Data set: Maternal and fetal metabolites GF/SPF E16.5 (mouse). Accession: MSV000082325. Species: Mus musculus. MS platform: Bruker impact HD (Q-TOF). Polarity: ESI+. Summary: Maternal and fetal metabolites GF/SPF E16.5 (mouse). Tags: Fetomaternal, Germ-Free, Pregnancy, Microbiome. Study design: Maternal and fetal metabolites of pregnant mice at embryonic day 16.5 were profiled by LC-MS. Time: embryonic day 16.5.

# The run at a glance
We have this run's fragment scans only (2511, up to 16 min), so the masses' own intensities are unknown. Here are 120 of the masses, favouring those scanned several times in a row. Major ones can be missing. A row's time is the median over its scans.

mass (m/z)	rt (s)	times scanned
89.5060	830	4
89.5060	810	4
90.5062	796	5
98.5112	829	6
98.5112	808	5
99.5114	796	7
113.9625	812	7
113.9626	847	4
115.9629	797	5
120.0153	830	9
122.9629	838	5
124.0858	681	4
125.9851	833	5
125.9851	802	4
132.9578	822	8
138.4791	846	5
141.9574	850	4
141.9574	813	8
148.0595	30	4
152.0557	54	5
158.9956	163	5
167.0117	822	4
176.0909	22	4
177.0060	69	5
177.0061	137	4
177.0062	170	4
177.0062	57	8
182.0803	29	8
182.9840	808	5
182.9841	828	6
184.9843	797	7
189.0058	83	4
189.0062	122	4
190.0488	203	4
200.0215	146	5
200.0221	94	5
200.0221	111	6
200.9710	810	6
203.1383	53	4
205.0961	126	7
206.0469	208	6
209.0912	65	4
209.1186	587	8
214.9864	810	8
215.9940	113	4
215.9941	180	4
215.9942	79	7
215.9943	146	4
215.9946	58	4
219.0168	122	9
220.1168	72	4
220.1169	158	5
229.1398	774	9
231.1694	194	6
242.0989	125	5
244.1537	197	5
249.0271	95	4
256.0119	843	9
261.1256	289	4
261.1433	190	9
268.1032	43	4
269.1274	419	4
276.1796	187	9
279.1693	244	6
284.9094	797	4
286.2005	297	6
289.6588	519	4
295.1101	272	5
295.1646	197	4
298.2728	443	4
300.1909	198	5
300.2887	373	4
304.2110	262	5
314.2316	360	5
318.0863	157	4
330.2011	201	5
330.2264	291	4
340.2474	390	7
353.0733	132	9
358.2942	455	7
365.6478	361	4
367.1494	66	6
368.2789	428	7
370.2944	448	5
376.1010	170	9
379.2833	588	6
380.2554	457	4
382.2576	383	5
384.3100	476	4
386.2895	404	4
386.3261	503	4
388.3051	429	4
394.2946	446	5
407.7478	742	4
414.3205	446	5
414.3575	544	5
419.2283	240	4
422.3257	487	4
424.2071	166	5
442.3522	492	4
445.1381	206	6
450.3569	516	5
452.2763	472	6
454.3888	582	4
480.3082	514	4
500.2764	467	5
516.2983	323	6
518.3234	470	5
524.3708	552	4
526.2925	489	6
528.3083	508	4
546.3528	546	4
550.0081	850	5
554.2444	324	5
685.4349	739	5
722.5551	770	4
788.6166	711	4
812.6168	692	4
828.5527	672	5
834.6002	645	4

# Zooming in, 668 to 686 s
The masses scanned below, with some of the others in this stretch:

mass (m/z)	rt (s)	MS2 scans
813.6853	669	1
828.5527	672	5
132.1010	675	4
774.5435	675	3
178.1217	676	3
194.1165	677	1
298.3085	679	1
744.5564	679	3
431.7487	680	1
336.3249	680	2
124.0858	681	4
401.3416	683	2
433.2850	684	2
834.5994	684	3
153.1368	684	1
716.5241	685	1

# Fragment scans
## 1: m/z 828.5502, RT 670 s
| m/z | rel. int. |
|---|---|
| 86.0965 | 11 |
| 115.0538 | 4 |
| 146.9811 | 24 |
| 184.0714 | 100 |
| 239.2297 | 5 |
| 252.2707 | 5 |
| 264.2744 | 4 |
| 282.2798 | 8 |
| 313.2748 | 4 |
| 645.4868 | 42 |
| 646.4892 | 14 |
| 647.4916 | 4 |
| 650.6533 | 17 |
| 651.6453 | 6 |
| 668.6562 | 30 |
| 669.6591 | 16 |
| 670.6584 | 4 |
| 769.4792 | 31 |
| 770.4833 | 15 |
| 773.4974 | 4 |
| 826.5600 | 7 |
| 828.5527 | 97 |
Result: Peaks explained: 769.4792 C43H71NaO8P+, 146.9811 C2H5NaO4P+. Tentative composition C46H80NNaO8P+. Class: Glycerophospholipids.

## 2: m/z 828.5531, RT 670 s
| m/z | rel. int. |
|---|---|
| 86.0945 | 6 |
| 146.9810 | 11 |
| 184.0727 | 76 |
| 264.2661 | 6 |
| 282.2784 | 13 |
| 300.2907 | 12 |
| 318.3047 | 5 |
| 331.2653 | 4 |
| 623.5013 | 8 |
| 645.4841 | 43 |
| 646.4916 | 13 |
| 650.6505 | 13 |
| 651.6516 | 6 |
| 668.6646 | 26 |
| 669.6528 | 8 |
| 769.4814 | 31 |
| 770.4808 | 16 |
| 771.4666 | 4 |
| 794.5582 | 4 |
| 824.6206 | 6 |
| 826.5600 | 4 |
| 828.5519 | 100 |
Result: Precursor loses C3H9N to 769.4814. Peaks explained: 769.4814 C45H70O8P+, 184.0727 C5H15NO4P+. A weak lead: PC 40:9, C48H78NO8P, [M+H]+.

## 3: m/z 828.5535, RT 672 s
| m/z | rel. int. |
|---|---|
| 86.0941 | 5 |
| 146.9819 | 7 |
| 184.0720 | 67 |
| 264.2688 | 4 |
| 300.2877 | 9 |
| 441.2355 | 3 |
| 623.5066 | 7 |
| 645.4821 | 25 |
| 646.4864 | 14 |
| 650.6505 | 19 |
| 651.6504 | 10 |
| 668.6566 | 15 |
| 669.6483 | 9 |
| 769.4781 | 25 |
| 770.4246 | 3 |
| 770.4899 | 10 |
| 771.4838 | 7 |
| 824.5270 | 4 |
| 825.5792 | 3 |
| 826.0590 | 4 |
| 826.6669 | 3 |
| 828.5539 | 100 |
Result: Precursor loses C3H9N to 769.4781. Tentative composition C46H80NNaO8P+. Class: Glycerophospholipids. A better scan would help confirm this.

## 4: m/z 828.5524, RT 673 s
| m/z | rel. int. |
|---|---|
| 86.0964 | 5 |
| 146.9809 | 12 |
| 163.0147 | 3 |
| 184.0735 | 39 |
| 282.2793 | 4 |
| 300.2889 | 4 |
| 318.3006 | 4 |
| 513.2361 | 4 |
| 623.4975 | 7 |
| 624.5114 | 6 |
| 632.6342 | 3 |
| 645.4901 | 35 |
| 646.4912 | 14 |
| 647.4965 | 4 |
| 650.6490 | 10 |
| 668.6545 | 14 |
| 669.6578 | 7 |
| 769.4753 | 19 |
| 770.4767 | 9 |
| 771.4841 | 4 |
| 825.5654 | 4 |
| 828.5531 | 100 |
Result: Precursor loses C3H9N to 769.4753. Tentative composition C46H80NNaO8P+. Class: Glycerophospholipids. A better scan would help confirm this.

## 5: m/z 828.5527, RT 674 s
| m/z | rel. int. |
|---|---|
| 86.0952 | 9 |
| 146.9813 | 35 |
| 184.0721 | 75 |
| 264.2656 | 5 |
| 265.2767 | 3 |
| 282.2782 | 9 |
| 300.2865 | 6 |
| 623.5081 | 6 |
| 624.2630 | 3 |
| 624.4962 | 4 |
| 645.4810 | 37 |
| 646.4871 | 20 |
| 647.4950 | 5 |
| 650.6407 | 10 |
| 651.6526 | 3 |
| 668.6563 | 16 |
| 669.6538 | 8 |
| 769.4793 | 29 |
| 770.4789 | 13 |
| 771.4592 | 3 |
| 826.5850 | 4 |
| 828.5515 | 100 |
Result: Precursor loses C3H9N to 769.4793. Assigned ions: 769.4793 C43H71NaO8P+, 146.9813 C2H5NaO4P+, 86.0952 C5H12N+. Tentative composition C46H80NNaO8P+. Class: Glycerophospholipids.

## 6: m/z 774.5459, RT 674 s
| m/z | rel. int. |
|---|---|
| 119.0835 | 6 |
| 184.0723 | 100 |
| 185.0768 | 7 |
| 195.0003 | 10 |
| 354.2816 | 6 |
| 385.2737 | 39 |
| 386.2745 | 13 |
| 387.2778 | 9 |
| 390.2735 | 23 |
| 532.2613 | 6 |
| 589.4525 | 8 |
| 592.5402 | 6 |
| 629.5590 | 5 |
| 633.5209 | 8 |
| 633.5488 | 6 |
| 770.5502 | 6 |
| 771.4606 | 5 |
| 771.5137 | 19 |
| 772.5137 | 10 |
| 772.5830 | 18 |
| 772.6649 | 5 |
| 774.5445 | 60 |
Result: Composition C45H77NO7P+; not identified further. Class: Glycerophospholipids. A better scan would help confirm this.

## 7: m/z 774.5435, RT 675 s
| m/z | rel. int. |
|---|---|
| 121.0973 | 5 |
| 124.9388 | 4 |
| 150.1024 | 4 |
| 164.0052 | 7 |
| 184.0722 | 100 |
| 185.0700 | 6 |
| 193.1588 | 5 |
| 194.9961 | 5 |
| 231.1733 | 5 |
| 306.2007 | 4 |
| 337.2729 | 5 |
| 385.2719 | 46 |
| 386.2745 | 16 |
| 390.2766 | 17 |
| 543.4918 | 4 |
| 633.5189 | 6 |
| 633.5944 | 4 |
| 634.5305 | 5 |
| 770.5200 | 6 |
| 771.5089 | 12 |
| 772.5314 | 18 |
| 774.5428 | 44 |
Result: Fragment formulas: 231.1733 C16H23O+, 193.1588 C13H21O+, 184.0722 C5H15NO4P+. Tentative composition C45H77NO7P+. Class: Glycerophospholipids.

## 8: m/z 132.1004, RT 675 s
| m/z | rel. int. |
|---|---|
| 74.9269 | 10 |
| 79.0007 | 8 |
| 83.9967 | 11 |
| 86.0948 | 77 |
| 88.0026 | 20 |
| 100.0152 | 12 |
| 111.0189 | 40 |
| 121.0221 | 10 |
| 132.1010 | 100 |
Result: Precursor loses CH2O2 to 86.0948. Tentative composition C6H14NO2+. A better scan would help confirm this.

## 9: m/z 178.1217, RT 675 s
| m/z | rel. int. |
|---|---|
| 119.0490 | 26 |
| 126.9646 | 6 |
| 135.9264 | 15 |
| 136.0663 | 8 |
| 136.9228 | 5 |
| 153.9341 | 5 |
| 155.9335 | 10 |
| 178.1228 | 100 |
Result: Precursor loses C3H9N to 119.0490. Tentative composition C11H16NO+. A better scan would help confirm this.

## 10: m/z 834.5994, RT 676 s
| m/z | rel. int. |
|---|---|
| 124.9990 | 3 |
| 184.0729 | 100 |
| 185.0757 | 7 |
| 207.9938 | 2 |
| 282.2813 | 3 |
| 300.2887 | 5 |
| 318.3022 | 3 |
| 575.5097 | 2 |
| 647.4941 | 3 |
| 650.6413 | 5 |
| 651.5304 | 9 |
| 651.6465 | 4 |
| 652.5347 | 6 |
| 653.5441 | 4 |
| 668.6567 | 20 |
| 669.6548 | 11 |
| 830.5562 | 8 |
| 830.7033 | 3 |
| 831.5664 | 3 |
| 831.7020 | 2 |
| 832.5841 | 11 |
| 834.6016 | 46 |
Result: Lipid: PC 40:6 (C48H84NO8P, [M+H]+). Only the total of carbons and double bonds is known.

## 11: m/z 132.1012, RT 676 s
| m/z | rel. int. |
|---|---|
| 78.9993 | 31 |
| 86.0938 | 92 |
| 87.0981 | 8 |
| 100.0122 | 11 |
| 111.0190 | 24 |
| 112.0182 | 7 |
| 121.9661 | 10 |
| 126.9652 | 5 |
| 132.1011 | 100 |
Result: Composition C6H14NO2+; not identified further. A better scan would help confirm this.

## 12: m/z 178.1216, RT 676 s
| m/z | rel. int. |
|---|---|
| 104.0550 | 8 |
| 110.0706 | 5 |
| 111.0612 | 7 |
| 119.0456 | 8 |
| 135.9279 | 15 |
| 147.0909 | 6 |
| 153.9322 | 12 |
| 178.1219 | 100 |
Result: Tentative composition C11H16NO+. A better scan would help confirm this.

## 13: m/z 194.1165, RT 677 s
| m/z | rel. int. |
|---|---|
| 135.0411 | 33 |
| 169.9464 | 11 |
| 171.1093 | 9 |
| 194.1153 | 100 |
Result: Tentative composition C11H16NO2+.

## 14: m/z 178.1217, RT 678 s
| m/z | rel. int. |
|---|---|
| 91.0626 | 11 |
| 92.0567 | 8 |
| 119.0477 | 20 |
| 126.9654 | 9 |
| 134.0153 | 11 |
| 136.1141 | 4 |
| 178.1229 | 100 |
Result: Precursor loses C3H9N to 119.0477. Tentative composition C11H16NO+.

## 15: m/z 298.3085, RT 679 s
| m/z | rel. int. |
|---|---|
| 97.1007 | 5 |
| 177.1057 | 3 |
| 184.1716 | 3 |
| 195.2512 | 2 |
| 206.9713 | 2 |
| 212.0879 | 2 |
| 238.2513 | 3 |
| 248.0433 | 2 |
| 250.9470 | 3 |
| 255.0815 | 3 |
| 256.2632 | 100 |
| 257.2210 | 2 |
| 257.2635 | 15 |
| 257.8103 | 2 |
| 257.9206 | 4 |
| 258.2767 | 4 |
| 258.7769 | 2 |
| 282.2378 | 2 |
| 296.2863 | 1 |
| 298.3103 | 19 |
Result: Small ions: 97.1007 C7H13+. Tentative formulas, best first: C19H40NO+ 0.34. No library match.

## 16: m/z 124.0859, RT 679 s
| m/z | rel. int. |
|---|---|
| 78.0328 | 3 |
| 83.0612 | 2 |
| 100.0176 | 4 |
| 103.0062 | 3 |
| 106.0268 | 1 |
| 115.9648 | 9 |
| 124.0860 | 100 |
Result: Composition C6H10N3+; not identified further. A better scan would help confirm this.

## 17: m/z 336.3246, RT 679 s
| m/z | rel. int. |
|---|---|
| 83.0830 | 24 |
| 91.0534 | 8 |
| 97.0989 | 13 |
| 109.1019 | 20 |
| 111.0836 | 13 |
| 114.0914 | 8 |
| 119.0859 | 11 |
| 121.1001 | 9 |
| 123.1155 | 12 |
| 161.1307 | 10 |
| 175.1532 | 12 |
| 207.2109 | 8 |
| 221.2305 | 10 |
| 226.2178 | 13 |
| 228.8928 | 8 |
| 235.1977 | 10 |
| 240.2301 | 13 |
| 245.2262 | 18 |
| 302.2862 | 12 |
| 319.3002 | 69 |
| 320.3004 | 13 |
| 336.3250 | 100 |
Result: Assigned ions: 319.3002 C22H39O+, 240.2301 C15H30NO+, 109.1019 C8H13+. Tentative composition C22H42NO+.

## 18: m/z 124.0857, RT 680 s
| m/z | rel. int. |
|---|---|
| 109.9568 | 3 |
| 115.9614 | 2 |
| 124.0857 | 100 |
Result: Composition C6H10N3+; not identified further. A better scan would help confirm this.

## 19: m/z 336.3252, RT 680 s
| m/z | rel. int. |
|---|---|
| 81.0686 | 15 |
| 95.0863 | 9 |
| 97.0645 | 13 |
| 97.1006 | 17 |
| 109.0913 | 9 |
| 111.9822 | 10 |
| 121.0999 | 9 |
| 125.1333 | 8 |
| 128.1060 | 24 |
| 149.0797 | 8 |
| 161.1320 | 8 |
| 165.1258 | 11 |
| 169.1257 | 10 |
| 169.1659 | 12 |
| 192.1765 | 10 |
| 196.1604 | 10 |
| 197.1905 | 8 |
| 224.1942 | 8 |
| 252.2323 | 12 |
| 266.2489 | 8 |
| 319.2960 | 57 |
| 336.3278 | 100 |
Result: Precursor loses NH3 to 319.2960. Small ions: 97.1006 C7H13+, 95.0863 C7H11+. Tentative formulas, best first: C22H42NO+ 0.84. Top candidate: [M+H]+ of C22H41NO. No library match.

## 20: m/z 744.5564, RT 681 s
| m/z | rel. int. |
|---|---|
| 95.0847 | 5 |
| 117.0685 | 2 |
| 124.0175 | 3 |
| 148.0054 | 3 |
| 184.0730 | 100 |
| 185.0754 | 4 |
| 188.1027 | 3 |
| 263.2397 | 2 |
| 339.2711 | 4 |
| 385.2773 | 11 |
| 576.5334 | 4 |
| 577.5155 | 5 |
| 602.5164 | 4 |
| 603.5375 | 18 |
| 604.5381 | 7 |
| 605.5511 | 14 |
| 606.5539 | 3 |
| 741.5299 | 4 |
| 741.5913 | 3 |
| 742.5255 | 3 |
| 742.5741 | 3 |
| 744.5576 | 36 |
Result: Precursor loses C2H8NO4P to 603.5375. Tentative composition C41H79NO8P+. Class: Glycerophospholipids.

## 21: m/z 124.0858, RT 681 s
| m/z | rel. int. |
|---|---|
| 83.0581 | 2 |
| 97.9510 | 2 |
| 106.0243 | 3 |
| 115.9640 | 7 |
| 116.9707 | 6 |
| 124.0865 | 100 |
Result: Composition C6H10N3+; not identified further. A better scan would help confirm this.

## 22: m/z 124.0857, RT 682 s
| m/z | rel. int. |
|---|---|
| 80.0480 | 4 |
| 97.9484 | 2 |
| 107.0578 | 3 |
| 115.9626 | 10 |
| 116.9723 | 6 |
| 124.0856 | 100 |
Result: Precursor loses NH3 to 107.0578. Composition C6H10N3+; not identified further. A better scan would help confirm this.

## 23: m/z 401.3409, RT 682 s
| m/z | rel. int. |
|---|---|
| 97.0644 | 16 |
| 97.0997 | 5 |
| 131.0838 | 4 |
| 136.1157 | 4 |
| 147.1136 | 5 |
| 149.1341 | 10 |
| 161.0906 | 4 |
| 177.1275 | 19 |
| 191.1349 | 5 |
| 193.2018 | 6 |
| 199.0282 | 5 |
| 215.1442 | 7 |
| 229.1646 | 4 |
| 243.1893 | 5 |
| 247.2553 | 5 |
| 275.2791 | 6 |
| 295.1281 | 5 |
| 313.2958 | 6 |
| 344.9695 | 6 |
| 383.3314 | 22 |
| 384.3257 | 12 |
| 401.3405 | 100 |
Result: Composition C27H45O2+; not identified further.

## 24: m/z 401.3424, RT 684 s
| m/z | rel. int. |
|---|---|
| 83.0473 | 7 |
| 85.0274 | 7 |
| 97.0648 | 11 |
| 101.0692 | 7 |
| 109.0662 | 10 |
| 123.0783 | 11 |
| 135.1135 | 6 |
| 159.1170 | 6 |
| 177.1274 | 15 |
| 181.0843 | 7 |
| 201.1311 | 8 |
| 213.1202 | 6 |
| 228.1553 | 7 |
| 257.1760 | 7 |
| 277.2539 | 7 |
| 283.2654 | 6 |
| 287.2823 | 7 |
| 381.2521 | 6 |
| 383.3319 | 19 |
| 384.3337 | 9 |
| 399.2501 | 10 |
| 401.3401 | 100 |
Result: Precursor loses H2O to 383.3319. Composition C27H45O2+; not identified further. A better scan would help confirm this.

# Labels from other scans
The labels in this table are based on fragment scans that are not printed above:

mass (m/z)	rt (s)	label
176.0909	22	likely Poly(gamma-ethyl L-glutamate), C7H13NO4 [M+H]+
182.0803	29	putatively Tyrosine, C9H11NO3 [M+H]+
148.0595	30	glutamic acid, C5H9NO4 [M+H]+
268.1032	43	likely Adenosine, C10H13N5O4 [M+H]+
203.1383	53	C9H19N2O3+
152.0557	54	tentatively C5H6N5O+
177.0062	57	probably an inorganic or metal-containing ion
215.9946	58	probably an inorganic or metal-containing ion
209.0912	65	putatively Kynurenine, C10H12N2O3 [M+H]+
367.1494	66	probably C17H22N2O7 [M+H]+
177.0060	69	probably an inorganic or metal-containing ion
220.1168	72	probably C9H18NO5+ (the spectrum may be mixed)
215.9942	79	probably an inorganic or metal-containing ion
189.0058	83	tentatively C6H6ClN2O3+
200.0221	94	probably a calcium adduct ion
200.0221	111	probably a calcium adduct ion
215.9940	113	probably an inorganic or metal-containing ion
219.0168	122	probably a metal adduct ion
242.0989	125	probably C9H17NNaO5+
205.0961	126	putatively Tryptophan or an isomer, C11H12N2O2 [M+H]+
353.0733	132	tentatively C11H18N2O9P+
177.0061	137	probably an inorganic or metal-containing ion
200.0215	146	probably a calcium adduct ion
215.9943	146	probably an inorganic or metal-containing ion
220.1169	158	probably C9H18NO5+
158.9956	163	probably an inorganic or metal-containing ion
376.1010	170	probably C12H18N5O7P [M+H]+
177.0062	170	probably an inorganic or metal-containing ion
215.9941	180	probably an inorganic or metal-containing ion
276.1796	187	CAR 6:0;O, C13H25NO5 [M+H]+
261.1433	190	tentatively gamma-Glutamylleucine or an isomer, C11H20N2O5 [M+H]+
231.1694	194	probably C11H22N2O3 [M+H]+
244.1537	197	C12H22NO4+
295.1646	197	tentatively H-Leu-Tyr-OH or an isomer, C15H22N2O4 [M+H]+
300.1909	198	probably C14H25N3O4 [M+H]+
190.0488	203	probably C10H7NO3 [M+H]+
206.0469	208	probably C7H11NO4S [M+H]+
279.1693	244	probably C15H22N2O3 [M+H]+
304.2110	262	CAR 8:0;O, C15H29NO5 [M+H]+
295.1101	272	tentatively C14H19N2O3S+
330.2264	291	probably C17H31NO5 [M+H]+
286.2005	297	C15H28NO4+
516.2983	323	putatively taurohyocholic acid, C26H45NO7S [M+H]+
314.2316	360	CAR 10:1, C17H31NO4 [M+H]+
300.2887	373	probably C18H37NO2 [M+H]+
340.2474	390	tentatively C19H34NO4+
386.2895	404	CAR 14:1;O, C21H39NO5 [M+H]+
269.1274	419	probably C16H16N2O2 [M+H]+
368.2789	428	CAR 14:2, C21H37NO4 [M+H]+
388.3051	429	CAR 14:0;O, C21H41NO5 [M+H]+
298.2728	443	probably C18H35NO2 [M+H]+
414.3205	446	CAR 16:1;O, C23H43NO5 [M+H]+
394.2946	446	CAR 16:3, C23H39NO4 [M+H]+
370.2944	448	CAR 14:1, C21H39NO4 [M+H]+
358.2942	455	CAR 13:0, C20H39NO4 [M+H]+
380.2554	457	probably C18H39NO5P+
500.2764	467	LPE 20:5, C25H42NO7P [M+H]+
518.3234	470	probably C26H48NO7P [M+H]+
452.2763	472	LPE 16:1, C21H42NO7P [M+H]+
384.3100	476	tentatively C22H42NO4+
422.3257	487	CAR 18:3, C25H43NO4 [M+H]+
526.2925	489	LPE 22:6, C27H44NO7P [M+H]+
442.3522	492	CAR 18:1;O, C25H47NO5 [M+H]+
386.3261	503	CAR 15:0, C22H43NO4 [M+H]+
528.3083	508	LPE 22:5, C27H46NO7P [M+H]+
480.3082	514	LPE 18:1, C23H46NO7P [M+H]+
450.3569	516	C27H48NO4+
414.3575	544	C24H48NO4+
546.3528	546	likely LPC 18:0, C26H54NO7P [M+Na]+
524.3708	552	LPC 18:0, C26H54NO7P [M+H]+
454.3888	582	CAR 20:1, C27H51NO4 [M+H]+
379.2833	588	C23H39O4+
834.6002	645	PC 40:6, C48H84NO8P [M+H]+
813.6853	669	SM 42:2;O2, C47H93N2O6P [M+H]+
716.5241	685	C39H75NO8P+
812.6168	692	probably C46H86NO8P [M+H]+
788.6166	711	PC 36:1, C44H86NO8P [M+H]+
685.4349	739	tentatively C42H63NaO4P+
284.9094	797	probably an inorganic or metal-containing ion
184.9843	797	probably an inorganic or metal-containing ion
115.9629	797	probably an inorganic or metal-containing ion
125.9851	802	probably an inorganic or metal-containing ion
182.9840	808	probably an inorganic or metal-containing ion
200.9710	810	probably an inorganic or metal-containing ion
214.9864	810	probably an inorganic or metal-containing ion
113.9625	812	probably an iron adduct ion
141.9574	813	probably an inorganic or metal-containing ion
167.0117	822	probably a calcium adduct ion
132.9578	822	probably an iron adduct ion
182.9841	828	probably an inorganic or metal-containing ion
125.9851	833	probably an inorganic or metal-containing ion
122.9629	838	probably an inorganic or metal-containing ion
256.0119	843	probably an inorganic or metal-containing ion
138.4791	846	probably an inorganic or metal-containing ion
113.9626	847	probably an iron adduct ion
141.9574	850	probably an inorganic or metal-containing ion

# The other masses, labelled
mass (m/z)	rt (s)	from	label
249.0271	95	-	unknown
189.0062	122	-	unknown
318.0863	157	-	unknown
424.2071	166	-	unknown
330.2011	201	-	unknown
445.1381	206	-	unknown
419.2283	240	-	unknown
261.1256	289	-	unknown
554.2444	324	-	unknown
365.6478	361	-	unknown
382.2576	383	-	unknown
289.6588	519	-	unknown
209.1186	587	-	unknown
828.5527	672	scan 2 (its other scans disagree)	tentatively PC 40:9, C48H78NO8P [M+H]+
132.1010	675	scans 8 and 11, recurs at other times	tentatively C6H14NO2+ (perhaps background, or a peak's tail)
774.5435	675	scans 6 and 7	probably C45H77NO7P+
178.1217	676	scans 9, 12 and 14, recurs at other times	tentatively C11H16NO+ (perhaps background, or a peak's tail)
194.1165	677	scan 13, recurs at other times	tentatively C11H16NO2+ (perhaps background, or a peak's tail)
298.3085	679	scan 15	unknown
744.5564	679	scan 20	tentatively C41H79NO8P+
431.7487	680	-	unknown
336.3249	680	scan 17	tentatively C22H42NO+
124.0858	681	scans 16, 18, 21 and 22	probably C6H10N3+
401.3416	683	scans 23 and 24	probably C27H45O2+
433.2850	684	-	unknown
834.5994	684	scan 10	PC 40:6, C48H84NO8P [M+H]+
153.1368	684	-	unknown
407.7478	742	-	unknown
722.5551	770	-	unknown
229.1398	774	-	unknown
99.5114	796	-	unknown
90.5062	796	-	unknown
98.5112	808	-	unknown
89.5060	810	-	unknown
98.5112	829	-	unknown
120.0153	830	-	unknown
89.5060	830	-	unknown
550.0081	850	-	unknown